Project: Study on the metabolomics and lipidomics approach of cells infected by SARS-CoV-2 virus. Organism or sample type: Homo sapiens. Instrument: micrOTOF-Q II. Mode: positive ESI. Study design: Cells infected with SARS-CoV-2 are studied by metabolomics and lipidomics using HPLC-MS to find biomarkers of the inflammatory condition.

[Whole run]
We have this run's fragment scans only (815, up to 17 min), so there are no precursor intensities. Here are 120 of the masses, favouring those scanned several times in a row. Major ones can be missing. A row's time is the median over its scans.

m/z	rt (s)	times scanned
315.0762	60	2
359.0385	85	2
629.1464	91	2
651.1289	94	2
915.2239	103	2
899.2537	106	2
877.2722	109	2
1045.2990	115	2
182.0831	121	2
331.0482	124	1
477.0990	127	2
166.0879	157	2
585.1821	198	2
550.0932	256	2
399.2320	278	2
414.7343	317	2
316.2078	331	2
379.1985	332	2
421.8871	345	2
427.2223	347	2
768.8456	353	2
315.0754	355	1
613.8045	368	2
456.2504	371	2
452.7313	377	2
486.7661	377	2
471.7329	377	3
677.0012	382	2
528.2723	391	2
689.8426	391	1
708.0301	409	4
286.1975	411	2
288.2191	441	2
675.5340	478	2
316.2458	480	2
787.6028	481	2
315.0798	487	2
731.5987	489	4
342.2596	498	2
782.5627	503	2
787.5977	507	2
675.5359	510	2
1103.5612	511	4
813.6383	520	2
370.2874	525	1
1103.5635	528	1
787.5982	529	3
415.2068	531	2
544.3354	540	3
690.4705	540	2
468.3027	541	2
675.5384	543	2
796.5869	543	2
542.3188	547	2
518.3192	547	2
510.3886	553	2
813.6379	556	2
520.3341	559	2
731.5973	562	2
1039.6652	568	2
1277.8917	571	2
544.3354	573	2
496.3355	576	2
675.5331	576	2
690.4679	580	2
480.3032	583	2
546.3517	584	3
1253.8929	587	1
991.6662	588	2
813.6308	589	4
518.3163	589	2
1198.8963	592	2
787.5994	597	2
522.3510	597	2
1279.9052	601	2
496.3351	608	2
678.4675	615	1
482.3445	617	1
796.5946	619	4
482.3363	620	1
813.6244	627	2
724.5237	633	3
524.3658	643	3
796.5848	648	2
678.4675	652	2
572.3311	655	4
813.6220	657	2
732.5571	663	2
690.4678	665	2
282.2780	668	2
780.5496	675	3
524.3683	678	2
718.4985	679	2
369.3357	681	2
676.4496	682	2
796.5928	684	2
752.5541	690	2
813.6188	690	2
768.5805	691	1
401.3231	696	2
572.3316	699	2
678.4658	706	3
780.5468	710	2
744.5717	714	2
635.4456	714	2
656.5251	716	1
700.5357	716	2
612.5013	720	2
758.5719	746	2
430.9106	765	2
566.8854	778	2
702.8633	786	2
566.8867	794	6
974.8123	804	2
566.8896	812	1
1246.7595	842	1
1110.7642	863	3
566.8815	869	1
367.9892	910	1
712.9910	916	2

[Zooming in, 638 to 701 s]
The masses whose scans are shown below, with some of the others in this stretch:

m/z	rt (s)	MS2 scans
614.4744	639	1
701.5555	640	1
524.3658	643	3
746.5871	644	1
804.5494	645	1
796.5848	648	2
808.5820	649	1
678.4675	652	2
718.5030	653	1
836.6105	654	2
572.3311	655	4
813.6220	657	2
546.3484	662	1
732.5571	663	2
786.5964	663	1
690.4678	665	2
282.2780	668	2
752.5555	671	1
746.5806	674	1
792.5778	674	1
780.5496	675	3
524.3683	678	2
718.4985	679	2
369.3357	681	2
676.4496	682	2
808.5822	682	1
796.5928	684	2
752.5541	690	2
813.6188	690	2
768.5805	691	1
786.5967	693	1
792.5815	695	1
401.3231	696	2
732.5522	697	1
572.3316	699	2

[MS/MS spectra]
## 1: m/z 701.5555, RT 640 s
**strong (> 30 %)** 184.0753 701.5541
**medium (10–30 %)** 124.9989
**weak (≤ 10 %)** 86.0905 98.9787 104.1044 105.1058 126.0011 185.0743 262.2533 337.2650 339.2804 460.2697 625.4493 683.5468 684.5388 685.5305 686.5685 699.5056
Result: Lipid SM 34:2;O2 (C39H77N2O6P, [M+H]+); chains and positions are not fixed. (p = 0.95).
Fragment ions:
  124.9989 C2H6O4P+
  184.0753 C12H10NO+
  683.5468 C39H76N2O5P+
  701.5541 C39H78N2O6P+ precursor

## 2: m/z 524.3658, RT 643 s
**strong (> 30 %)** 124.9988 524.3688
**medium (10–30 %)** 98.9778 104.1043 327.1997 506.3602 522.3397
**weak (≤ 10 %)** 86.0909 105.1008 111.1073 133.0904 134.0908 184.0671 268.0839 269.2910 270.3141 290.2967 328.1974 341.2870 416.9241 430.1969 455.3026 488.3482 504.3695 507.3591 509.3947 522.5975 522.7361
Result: The ion is C26H55NO7P+.

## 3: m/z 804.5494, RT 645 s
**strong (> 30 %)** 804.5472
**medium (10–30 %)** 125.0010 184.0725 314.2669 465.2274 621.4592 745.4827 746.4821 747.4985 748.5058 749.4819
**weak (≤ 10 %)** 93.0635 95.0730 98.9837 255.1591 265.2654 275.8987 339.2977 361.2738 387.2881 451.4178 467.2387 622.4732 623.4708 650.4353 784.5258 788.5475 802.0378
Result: Best ion formula, uncertain: C46H79NO8P+. (p = 0.62).
Fragment ions:
  98.9837 H4O4P+
  184.0725 C5H15NO4P+
  255.1591 C14H23O4+
  314.2669 C18H36NO3+
  387.2881 C25H39O3+
  465.2274 C24H36NO6P+•
  467.2387 C24H38NO6P+•
  746.4821 C43H71O8P+•
  804.5472 C46H79NO8P+ precursor

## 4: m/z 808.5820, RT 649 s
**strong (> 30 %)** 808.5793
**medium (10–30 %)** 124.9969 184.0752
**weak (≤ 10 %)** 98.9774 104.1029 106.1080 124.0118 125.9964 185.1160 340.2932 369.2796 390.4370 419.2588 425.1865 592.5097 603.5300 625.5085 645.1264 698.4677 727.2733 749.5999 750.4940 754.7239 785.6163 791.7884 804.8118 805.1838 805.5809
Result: Best ion formula, uncertain: C46H83NO8P+. A better scan would help confirm this.

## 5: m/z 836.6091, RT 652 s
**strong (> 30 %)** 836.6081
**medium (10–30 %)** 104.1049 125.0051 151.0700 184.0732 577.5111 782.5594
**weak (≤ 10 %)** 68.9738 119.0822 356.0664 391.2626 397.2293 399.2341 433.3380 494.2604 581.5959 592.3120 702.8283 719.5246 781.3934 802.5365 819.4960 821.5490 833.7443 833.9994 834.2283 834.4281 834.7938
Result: phosphatidylcholine; PC 40:5; C48H86NO8P; [M+H]+. Only the total of carbons and double bonds is known.
Fragment ions:
  184.0732 C5H15NO4P+
  391.2626 C27H35O2+
  494.2604 C26H41NO6P+
  581.5959 C42H77+
  782.5594 C48H79O6P+•
  836.6081 C48H87NO8P+ precursor

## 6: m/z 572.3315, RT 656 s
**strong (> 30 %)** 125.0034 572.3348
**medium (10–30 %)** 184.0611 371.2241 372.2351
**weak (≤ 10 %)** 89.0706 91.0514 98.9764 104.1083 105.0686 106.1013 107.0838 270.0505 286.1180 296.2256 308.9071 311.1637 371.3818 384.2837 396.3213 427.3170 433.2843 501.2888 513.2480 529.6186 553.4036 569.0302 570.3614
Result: Fragments with one fitting formula: 105.0686 C8H9+, 89.0706 C3H9N2O+. Formula: undetermined. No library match.

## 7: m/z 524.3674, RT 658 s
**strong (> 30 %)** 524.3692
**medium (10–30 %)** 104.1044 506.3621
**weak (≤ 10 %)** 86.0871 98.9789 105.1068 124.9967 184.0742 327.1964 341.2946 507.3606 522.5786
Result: Best ion formula, uncertain: C26H55NO7P+. A better scan would help confirm this.

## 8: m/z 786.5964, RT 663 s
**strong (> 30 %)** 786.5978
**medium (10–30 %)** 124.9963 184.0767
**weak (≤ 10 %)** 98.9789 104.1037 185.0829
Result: The ion is C44H85NO8P+.

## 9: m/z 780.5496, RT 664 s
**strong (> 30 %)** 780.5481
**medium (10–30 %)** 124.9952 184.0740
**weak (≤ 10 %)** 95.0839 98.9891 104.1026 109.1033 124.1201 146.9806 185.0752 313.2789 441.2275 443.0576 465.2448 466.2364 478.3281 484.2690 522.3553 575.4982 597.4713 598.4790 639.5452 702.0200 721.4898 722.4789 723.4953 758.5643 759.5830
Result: Ion C44H79NO8P+, likely [M+H]+ of C44H78NO8P; structure open.

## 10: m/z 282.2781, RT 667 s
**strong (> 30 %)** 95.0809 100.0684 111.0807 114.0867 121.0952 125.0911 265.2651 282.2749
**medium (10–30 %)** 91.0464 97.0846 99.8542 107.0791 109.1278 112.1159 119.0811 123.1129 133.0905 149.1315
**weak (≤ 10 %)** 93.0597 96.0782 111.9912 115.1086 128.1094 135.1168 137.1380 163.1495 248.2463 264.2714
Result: Fragments with one fitting formula: 111.0807 C7H11O+. Formula: undetermined. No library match.

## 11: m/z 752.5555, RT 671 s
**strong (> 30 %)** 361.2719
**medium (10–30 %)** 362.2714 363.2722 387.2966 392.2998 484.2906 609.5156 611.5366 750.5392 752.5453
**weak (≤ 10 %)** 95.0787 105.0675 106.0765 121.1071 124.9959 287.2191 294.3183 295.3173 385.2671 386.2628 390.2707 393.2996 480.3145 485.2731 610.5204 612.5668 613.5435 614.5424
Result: Best ion formula, uncertain: C43H79NO7P+. (p = 0.75). Class: Glycerophospholipids.
Fragment ions:
  287.2191 C16H31O4+
  361.2719 C23H37O3+
  385.2671 C18H42O6P+
  386.2628 C17H41NO6P+
  484.2906 C26H45O6P+•
  611.5366 C41H71O3+
  612.5668 C41H74NO2+

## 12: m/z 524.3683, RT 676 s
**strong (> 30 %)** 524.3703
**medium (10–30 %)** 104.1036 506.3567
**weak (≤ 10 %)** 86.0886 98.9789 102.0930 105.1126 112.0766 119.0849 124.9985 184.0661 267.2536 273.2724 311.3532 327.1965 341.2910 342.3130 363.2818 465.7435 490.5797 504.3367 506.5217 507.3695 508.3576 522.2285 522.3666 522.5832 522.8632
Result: The ion is C26H55NO7P+.

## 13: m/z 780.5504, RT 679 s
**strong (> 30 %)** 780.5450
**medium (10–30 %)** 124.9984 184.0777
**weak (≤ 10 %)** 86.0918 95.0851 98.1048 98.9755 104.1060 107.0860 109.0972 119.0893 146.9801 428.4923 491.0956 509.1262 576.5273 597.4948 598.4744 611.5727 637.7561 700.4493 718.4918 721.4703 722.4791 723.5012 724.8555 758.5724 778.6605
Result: Tentatively the lipid PC 36:5 (C44H78NO8P, [M+H]+).

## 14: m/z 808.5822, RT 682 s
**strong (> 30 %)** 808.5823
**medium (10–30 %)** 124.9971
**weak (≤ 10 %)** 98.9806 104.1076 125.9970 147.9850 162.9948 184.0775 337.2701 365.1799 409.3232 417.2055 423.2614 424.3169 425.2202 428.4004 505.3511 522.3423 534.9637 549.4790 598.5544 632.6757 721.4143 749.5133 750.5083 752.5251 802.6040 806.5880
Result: Best ion formula, uncertain: C46H83NO8P+. A better scan would help confirm this.

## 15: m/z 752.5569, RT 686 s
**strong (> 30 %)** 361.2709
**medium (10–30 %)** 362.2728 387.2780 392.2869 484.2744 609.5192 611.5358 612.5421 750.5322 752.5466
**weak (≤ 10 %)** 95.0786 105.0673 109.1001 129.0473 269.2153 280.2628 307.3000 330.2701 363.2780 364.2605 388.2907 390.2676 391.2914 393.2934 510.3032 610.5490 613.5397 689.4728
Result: Best ion formula, uncertain: C43H79NO7P+. (p = 0.50). Class: Glycerophospholipids.
Fragment ions:
  109.1001 C8H13+
  280.2628 C18H34NO+
  361.2709 C23H37O3+
  611.5358 C41H71O3+
  612.5421 C37H75NO3P+
  752.5466 C43H79NO7P+ precursor

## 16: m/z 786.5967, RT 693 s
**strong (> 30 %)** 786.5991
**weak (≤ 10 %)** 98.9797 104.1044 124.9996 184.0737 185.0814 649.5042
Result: [M+H]+ of PC 36:2, C44H84NO8P (rule-based lipid annotation). Sum composition; the individual chains are not resolved.
Fragment ions:
  124.9996 C2H6O4P+
  786.5991 C44H85NO8P+ precursor

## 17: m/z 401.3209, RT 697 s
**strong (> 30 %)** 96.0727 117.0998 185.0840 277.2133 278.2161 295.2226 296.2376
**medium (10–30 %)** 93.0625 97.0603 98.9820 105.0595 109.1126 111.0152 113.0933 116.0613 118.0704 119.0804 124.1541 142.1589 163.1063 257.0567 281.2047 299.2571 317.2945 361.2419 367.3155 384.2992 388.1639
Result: Fragments with one fitting formula: 163.1063 C6H15N2O3+, 142.1589 C9H20N+, 119.0804 C4H11N2O2+. Formula: undetermined. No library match.

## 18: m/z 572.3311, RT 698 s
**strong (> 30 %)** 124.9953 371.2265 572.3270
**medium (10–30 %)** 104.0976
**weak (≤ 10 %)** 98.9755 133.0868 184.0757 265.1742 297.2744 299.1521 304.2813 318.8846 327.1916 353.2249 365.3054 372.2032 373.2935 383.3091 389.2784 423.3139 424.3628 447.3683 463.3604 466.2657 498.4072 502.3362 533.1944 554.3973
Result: Best ion formula, uncertain: C29H51NO8P+. A better scan would help confirm this.

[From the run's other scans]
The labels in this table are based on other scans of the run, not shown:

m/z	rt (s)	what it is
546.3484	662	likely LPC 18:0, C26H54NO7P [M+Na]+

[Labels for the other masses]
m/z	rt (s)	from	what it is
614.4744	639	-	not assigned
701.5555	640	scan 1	SM 34:2;O2, C39H77N2O6P [M+H]+
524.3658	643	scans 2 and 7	probably C26H55NO7P+
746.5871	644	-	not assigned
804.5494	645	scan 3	tentatively C46H79NO8P+
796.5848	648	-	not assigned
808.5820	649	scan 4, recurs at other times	tentatively C46H83NO8P+ (perhaps background, or a peak's tail)
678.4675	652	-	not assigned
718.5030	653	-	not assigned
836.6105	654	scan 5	PC 40:5, C48H86NO8P [M+H]+
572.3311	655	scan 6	not assigned
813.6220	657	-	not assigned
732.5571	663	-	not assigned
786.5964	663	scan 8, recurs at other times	probably C44H85NO8P+ (perhaps background, or a peak's tail)
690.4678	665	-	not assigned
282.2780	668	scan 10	not assigned
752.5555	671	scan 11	tentatively C43H79NO7P+
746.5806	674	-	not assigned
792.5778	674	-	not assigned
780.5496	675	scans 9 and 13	tentatively PC 36:5, C44H78NO8P [M+H]+
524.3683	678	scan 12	probably C26H55NO7P+
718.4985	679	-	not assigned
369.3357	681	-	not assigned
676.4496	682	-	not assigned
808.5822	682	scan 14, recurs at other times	tentatively C46H83NO8P+ (perhaps background, or a peak's tail)
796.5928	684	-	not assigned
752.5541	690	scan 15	tentatively C43H79NO7P+
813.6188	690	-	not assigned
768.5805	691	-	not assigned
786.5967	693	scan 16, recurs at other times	PC 36:2, C44H84NO8P [M+H]+ (perhaps background, or a peak's tail)
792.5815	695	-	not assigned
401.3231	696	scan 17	not assigned
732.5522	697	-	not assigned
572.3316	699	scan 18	tentatively C29H51NO8P+